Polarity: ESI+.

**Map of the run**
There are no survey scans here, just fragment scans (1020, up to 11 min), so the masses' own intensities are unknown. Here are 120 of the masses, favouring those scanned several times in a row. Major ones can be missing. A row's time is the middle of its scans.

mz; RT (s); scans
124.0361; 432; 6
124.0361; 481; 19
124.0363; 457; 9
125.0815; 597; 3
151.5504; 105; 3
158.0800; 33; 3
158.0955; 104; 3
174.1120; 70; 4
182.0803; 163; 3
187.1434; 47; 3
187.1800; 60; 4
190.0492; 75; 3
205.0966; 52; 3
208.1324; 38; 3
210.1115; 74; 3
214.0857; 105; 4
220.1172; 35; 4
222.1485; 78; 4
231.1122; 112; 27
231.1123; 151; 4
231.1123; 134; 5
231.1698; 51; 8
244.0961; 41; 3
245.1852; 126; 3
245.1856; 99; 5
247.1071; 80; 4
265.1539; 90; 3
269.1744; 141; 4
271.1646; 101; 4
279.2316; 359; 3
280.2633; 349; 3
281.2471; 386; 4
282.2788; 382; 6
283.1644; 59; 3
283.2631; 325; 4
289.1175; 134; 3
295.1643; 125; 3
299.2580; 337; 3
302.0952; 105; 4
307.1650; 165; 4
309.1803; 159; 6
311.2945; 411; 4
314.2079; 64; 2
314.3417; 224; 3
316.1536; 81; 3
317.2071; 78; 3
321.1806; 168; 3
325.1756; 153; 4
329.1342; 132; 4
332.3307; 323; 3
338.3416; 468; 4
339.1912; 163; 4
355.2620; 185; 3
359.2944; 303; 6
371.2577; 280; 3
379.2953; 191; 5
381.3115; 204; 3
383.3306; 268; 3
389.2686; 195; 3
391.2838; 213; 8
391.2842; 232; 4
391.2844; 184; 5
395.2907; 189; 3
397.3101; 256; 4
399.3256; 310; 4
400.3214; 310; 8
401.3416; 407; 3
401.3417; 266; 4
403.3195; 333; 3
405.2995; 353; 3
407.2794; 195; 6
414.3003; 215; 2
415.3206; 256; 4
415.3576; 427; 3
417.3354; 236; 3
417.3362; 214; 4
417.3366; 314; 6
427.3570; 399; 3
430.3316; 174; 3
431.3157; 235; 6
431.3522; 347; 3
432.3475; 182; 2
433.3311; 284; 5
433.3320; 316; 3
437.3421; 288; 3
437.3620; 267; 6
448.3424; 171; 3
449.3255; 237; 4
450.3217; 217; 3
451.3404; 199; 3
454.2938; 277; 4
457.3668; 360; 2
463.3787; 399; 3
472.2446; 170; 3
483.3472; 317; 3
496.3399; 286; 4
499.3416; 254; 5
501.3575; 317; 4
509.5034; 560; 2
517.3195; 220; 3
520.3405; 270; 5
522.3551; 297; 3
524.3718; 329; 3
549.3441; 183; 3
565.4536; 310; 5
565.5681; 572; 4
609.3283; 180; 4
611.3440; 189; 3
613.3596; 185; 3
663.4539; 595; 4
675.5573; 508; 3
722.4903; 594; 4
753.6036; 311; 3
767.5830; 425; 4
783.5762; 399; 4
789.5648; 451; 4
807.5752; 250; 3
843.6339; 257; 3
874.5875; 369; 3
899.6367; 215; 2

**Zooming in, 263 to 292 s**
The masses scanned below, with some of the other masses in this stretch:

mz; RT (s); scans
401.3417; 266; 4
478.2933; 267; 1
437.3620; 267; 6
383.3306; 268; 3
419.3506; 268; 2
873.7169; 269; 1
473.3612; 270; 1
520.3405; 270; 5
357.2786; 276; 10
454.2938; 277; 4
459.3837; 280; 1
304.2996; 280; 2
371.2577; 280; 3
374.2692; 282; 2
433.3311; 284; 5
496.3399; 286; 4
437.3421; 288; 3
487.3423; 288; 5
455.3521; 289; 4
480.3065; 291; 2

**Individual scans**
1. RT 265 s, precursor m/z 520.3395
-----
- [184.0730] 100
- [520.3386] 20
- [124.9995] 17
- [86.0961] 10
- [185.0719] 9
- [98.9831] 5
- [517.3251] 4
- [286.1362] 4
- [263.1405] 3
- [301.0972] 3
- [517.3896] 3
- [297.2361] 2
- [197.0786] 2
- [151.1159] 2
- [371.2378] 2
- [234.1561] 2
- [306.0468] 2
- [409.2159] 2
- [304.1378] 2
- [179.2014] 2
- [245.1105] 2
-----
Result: C26H51NO7P+; most likely C26H50NO7P as [M+H]+. No structure assigned.
Assigned peaks: 86.0961 C5H12N+; 98.9831 H4O4P+; 124.9995 C2H6O4P+; 184.0730 C5H15NO4P+; 520.3386 C26H51NO7P+ (precursor)

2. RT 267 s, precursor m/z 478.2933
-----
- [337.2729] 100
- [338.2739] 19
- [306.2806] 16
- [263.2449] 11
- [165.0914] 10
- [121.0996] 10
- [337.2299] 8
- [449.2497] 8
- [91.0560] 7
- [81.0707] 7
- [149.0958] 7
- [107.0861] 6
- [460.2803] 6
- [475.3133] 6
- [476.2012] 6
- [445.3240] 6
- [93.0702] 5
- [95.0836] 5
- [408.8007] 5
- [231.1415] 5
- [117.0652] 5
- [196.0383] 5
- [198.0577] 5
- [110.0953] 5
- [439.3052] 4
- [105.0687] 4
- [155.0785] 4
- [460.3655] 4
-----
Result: Level 3: LPE 18:2 | C23H44NO7P | [M+H]+.
Assigned peaks: 93.0702 C7H9+; 105.0687 C8H9+; 107.0861 C8H11+; 110.0953 C7H12N+; 149.0958 C10H13O+; 165.0914 C10H13O2+; 337.2729 C21H37O3+; 460.2803 C23H43NO6P+ (H2O lost)

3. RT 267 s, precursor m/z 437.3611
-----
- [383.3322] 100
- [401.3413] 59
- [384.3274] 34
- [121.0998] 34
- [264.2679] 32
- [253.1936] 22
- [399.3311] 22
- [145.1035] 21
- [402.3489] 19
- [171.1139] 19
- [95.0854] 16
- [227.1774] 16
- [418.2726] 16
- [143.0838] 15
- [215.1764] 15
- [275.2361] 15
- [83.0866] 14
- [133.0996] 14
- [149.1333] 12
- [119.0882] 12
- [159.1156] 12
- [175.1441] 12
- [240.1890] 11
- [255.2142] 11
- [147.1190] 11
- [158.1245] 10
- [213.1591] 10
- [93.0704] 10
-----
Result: Composition C27H49O4+; not identified further.

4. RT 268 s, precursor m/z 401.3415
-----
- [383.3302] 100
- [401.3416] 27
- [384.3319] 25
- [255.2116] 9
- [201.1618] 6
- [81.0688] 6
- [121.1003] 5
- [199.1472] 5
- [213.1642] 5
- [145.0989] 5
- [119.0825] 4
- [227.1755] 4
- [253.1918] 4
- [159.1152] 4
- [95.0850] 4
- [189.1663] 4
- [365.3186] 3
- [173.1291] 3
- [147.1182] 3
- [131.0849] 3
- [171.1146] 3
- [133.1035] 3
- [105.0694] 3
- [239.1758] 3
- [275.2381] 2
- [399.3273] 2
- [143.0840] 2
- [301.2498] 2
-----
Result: Composition C27H45O2+; not identified further. Likely class: Steroids and steroid derivatives. May be an in-source fragment.
Assigned peaks: 81.0688 C6H9+; 121.1003 C9H13+; 199.1472 C15H19+; 213.1642 C16H21+; 383.3302 C27H43O+ (H2O lost); 401.3416 C27H45O2+ (precursor)

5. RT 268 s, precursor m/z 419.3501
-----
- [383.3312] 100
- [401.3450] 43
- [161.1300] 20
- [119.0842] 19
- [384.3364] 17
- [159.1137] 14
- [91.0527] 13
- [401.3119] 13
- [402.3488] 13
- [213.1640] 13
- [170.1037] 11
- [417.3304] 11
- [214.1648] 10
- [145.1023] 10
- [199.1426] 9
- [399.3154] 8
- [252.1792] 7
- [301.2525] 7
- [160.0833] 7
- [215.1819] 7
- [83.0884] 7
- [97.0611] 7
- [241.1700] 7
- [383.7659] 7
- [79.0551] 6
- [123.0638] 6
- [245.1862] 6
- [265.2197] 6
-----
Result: C27H47O3+; most likely C27H46O3 as [M+H]+. No structure assigned.

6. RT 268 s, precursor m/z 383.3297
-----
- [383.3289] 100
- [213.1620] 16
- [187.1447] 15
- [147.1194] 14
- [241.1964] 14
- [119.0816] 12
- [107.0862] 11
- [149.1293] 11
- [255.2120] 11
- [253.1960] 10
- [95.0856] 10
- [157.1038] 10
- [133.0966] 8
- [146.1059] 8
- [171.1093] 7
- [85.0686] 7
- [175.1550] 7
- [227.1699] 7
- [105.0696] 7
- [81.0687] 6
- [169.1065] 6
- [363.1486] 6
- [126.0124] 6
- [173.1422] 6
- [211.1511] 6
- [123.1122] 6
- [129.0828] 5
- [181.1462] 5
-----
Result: Best ion formula, uncertain: C27H43O+. May be an in-source fragment.

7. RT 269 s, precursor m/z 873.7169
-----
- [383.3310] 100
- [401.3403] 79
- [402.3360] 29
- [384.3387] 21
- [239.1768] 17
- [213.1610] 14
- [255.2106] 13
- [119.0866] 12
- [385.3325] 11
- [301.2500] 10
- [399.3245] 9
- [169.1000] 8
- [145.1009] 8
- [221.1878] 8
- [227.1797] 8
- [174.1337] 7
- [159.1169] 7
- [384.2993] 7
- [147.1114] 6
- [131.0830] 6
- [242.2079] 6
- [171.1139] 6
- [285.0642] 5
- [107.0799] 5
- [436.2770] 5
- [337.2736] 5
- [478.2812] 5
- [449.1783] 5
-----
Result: Composition C54H97O8+; not identified further.
Assigned peaks: 145.1009 C11H13+; 159.1169 C12H15+; 169.1000 C13H13+; 227.1797 C17H23+; 255.2106 C19H27+; 301.2500 C21H33O+; 337.2736 C21H37O3+; 383.3310 C27H43O+; 384.3387 C27H44O+•; 399.3245 C27H43O2+; 401.3403 C27H45O2+

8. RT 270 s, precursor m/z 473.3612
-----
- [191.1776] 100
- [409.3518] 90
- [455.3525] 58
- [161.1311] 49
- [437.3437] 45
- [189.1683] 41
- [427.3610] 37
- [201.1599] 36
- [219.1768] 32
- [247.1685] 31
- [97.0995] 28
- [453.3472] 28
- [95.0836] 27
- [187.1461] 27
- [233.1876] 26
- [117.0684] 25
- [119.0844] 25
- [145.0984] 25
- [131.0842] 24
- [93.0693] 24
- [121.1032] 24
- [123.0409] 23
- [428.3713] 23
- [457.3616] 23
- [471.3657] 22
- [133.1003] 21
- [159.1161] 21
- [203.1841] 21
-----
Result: Composition C30H49O4+; not identified further. Some main peaks are unassigned, so the spectrum may be mixed.

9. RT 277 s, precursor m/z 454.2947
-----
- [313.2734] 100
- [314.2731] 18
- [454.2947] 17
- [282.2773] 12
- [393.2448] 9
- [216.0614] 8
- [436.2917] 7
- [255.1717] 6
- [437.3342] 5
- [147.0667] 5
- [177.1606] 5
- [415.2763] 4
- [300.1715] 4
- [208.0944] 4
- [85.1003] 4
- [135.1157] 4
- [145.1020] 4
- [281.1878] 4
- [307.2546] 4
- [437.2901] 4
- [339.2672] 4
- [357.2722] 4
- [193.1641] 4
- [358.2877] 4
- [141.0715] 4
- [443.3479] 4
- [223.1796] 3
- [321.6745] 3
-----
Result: lysophosphatidylethanolamine; LPE 16:0; C21H44NO7P; [M+H]+.
Assigned peaks: 85.1003 C6H13+; 135.1157 C10H15+; 216.0614 C5H15NO6P+; 255.1717 C11H28O4P+; 281.1878 C13H30O4P+; 282.2773 C18H36NO+; 313.2734 C19H37O3+; 454.2947 C21H45NO7P+ (precursor)

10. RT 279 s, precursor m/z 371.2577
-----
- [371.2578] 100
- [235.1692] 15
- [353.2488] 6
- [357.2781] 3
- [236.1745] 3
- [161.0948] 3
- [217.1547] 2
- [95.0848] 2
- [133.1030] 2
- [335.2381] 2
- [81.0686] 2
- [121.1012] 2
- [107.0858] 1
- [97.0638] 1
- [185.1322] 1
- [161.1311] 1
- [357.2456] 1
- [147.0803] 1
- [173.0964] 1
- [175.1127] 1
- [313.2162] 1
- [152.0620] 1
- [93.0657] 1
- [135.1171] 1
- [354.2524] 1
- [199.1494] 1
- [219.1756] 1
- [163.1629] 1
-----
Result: Composition C24H35O3+; not identified further.
Assigned peaks: 95.0848 C7H11+; 97.0638 C6H9O+; 107.0858 C8H11+; 121.1012 C9H13+; 135.1171 C10H15+; 147.0803 C10H11O+; 161.0948 C11H13O+; 161.1311 C12H17+; 173.0964 C12H13O+; 185.1322 C14H17+; 235.1692 C15H23O2+; 313.2162 C21H29O2+ (C3H6O lost); 371.2578 C24H35O3+ (precursor)

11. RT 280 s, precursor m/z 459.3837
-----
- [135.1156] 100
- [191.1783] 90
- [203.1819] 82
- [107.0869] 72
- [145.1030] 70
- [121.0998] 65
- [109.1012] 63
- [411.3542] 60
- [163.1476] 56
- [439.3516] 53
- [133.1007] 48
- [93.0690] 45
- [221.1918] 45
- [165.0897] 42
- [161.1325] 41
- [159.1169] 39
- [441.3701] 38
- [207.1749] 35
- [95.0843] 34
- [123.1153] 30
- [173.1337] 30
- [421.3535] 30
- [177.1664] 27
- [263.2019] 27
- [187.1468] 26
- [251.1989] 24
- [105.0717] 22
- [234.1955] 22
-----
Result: Composition C30H51O3+; not identified further.

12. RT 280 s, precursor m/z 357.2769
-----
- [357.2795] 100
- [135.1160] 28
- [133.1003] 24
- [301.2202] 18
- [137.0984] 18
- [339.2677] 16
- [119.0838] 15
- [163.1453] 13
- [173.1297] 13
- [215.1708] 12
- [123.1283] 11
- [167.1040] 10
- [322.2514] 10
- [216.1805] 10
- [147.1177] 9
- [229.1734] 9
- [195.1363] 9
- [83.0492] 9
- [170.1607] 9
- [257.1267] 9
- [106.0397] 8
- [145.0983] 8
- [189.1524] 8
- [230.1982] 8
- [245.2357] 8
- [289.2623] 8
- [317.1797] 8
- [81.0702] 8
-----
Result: Best ion formula, uncertain: C24H37O2+.

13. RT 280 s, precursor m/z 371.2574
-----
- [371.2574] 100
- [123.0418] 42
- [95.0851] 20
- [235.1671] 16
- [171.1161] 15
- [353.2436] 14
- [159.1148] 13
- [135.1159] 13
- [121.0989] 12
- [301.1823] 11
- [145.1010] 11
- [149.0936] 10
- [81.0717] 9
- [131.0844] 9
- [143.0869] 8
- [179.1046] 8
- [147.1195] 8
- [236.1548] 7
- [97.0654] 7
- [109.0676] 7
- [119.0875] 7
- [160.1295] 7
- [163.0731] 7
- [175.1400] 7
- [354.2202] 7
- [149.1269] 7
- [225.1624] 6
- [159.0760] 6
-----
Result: Best ion formula, uncertain: C24H35O3+.

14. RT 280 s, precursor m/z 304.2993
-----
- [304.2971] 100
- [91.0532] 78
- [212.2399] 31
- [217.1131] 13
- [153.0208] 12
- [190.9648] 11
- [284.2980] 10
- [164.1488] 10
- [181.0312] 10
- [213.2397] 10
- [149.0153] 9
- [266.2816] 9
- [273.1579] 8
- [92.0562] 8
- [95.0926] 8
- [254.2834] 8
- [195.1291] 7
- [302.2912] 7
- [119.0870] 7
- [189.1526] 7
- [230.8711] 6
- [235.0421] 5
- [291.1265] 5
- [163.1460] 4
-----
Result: Composition C21H38N+; not identified further.

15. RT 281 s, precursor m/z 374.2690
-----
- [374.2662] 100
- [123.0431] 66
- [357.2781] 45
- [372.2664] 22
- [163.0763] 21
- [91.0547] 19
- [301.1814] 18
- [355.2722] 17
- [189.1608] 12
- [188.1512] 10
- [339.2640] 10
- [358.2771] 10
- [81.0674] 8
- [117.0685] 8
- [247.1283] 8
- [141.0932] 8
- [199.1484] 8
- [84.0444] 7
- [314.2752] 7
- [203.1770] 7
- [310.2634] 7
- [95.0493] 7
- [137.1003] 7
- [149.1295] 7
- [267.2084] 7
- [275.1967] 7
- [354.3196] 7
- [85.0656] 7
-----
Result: Best ion formula, uncertain: C23H36NO3+.

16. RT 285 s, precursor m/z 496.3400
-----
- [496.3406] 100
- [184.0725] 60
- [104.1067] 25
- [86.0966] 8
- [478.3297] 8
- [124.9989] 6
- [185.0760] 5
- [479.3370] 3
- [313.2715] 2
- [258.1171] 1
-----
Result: Lipid: LPC 16:0 (C24H50NO7P, [M+H]+).
Assigned peaks: 86.0966 C5H12N+; 104.1067 C5H14NO+; 124.9989 C2H6O4P+; 184.0725 C5H15NO4P+; 478.3297 C24H49NO6P+ (H2O lost); 496.3406 C24H51NO7P+ (precursor)

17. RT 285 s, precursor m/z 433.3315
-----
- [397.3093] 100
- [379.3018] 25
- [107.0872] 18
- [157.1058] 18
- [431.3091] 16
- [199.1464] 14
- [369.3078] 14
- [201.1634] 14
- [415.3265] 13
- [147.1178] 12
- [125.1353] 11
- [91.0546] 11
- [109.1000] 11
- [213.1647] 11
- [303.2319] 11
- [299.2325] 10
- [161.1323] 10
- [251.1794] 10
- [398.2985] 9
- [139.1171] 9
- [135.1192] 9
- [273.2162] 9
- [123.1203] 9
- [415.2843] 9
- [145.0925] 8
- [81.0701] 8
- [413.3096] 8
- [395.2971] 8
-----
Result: Composition C27H45O4+; not identified further. Likely class: Steroids and steroid derivatives.
Structure candidates for C27H44O4 [M+H]+, most likely first: Calcitetrol, C=C1C(=CC=C2CCCC3(C)C2CCC3C(C)CCC(O)C(C)(C)O)CC(O)CC1O (0.19); 3beta,7alpha-Dihydroxy-5-cholestenoate, CC(CCCC(C)C1CCC2C3C(O)C=C4CC(O)CCC4(C)C3CCC12C)C(=O)O (0.04); something else (0.77)
Assigned peaks: 81.0701 C6H9+; 91.0546 C7H7+; 109.1000 C8H13+; 161.1323 C12H17+; 199.1464 C15H19+; 201.1634 C15H21+; 303.2319 C20H31O2+; 397.3093 C27H41O2+ (2 H2O lost)

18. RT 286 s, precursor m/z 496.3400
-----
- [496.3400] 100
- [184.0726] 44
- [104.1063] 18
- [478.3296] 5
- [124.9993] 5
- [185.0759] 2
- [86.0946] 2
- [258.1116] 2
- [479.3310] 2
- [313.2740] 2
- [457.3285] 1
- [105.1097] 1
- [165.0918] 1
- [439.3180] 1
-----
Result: Level 3: LPC 16:0 | C24H50NO7P | [M+H]+.
Assigned peaks: 104.1063 C5H14NO+; 124.9993 C2H6O4P+; 184.0726 C5H15NO4P+; 478.3296 C24H49NO6P+ (H2O lost); 496.3400 C24H51NO7P+ (precursor)

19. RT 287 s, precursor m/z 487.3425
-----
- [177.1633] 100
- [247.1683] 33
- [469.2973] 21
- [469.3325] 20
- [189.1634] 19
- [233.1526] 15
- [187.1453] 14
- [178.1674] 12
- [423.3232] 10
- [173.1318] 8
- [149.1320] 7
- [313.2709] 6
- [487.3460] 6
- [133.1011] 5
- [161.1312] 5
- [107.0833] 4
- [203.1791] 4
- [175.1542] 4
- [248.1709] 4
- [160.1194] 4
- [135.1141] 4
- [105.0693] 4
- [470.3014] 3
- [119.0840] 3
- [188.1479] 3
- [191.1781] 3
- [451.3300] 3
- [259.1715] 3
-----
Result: C30H47O5+; most likely C30H46O5 as [M+H]+. No structure assigned. Likely class: Prenol lipids.
Assigned peaks: 133.1011 C10H13+; 149.1320 C11H17+; 161.1312 C12H17+; 173.1318 C13H17+; 177.1633 C13H21+; 189.1634 C14H21+; 203.1791 C15H23+; 233.1526 C15H21O2+; 247.1683 C16H23O2+; 313.2709 C19H37O3+; 423.3232 C29H43O2+ (CH2O2 + H2O lost)

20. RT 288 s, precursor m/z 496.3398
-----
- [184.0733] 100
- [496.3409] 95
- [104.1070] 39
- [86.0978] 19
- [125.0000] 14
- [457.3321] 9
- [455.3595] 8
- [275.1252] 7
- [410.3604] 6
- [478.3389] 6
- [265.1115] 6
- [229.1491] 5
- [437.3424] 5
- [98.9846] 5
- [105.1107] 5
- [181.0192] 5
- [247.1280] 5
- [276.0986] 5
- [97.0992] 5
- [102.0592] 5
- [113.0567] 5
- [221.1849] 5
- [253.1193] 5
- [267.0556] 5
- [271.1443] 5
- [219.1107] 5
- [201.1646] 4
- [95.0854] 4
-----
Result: Level 3: LPC 16:0 | C24H50NO7P | [M+H]+.
Assigned peaks: 95.0854 C7H11+; 98.9846 H4O4P+; 104.1070 C5H14NO+; 125.0000 C2H6O4P+; 184.0733 C5H15NO4P+; 253.1193 C10H22O5P+; 271.1443 C14H24O3P+; 275.1252 C9H24O7P+; 496.3409 C24H51NO7P+ (precursor)

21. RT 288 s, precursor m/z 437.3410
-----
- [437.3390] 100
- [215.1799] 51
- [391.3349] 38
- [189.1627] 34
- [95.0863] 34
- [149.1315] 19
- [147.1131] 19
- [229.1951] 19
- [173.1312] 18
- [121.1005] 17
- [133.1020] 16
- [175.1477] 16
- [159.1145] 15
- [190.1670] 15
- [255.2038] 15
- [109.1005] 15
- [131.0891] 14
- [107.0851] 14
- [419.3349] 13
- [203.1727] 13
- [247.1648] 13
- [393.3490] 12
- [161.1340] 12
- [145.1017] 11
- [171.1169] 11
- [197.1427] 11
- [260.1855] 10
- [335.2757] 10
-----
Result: Composition C30H45O2+; not identified further. Likely class: Prenol lipids.
Assigned peaks: 107.0851 C8H11+; 109.1005 C8H13+; 121.1005 C9H13+; 145.1017 C11H13+; 149.1315 C11H17+; 171.1169 C13H15+; 173.1312 C13H17+; 175.1477 C13H19+; 189.1627 C14H21+; 215.1799 C16H23+; 229.1951 C17H25+; 391.3349 C29H43+ (CH2O2 lost); 393.3490 C29H45+ (CO2 lost); 437.3390 C30H45O2+ (precursor)

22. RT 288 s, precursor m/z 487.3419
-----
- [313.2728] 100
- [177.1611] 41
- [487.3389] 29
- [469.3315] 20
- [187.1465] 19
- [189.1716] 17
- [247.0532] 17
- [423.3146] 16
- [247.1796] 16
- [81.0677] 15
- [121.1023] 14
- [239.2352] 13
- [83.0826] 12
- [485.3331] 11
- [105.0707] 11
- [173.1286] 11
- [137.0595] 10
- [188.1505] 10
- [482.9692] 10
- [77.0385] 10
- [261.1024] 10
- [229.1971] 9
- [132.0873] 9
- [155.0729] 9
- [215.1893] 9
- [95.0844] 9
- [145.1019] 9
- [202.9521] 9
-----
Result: Composition C30H47O5+; not identified further.

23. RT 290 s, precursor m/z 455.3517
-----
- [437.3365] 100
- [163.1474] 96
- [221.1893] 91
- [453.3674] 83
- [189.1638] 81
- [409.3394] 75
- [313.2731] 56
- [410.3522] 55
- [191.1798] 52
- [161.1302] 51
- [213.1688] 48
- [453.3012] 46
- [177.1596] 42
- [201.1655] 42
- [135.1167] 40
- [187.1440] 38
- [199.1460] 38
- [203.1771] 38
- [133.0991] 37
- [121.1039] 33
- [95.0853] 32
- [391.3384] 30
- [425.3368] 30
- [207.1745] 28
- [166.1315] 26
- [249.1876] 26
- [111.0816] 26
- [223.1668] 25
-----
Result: Composition C30H47O3+; not identified further.

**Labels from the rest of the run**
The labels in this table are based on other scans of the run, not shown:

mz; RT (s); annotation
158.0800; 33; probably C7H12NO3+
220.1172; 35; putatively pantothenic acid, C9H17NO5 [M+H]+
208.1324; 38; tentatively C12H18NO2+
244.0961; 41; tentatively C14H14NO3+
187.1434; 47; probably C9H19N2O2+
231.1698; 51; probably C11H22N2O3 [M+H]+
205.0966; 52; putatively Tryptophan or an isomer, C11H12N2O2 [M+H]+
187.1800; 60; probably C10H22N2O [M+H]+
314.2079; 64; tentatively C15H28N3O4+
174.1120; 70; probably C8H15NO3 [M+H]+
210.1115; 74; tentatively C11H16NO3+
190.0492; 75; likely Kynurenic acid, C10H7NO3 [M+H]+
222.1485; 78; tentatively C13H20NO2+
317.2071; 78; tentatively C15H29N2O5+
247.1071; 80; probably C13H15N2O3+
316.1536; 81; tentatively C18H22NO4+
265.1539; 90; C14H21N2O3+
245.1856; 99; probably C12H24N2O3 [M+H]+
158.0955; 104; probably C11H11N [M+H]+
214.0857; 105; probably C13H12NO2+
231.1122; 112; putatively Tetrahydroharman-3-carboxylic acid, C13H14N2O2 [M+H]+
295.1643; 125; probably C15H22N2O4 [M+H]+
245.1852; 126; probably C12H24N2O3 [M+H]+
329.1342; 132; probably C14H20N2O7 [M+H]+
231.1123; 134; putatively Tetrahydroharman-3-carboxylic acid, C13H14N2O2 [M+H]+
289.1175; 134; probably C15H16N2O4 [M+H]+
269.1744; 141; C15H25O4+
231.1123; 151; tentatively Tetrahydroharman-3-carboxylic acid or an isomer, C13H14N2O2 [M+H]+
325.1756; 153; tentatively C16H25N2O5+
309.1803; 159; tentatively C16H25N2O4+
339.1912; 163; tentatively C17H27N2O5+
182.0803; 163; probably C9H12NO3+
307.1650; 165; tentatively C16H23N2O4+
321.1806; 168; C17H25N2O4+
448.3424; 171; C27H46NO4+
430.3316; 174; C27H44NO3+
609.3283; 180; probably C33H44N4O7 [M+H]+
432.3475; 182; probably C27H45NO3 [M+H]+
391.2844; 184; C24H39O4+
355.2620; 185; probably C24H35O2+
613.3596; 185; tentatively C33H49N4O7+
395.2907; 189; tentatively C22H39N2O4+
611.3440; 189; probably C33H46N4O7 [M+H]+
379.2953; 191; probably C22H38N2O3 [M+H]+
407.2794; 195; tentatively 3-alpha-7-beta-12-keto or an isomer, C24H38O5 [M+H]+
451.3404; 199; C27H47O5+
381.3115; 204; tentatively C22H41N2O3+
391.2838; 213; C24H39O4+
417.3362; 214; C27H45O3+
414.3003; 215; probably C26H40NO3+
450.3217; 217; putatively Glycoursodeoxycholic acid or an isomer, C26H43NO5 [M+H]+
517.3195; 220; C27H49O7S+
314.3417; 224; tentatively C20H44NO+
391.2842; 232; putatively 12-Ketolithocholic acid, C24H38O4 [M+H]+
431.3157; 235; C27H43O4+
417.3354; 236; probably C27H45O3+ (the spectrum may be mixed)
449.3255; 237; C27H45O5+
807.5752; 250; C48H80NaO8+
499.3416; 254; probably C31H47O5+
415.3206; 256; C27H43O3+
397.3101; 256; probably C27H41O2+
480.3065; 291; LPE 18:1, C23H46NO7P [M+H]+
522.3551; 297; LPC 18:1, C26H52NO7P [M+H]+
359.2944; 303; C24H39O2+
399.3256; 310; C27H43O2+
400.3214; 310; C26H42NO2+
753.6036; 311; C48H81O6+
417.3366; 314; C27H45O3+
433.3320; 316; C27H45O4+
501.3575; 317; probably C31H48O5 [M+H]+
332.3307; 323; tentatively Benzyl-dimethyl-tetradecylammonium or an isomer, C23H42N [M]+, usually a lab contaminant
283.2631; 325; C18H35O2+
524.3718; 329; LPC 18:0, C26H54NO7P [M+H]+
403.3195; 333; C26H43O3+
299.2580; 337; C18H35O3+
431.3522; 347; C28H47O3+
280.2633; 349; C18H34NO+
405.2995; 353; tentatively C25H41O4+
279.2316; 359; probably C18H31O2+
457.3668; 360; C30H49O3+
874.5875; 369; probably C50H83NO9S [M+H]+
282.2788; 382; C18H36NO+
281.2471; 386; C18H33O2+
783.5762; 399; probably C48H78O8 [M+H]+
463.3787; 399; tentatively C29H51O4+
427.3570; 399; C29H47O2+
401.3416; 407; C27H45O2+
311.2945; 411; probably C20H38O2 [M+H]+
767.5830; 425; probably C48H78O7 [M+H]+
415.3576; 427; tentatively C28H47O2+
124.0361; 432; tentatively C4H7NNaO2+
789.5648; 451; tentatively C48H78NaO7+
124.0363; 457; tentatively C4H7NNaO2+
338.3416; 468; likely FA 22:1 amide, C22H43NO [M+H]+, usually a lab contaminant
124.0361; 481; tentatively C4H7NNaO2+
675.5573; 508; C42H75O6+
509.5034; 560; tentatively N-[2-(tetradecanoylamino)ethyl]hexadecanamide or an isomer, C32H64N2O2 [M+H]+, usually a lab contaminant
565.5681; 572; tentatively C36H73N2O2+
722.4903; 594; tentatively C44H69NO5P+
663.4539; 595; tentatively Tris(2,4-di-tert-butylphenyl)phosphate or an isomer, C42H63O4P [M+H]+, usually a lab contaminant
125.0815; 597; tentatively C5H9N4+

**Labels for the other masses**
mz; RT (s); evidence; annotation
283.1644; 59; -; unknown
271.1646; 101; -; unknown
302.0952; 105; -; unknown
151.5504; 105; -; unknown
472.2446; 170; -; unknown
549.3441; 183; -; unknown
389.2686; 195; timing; probably [M+H-H2O]+ of the molecule that gives 407.2794 (tentatively 3-alpha-7-beta-12-keto or an isomer)
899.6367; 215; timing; probably [2M+H]+ of the molecule that gives 450.3217 (putatively Glycoursodeoxycholic acid or an isomer)
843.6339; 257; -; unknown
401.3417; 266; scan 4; C27H45O2+
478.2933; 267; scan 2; LPE 18:2, C23H44NO7P [M+H]+
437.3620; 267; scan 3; probably C27H49O4+
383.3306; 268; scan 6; tentatively C27H43O+
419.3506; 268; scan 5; probably C27H46O3 [M+H]+
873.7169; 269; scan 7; C54H97O8+
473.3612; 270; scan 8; probably C30H49O4+ (the spectrum may be mixed)
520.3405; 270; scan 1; probably C26H50NO7P [M+H]+
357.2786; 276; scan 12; tentatively C24H37O2+
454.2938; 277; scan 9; LPE 16:0, C21H44NO7P [M+H]+
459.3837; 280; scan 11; probably C30H51O3+
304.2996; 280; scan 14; probably C21H38N+
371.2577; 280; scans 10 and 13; C24H35O3+
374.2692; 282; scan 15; tentatively C23H36NO3+
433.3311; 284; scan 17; C27H45O4+
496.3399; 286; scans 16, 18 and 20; LPC 16:0, C24H50NO7P [M+H]+
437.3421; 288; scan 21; C30H45O2+
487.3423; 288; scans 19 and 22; probably C30H46O5 [M+H]+
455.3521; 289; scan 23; probably C30H47O3+
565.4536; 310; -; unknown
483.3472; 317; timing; probably [M+H-H2O]+ of the molecule that gives 501.3575 (C31H48O5)

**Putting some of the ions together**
- At 195 s, 2 masses probably come from one molecule, tentatively 3-alpha-7-beta-12-keto or an isomer (C24H38O5): 407.2794 [M+H]+ and 389.2686 [M+H-H2O]+.
- At 217 s, 2 masses probably come from one molecule, putatively Glycoursodeoxycholic acid or an isomer (C26H43NO5): 450.3217 [M+H]+ and 899.6367 [2M+H]+.
- At 317 s, 2 masses probably come from one molecule, C31H48O5: 501.3575 [M+H]+ and 483.3472 [M+H-H2O]+.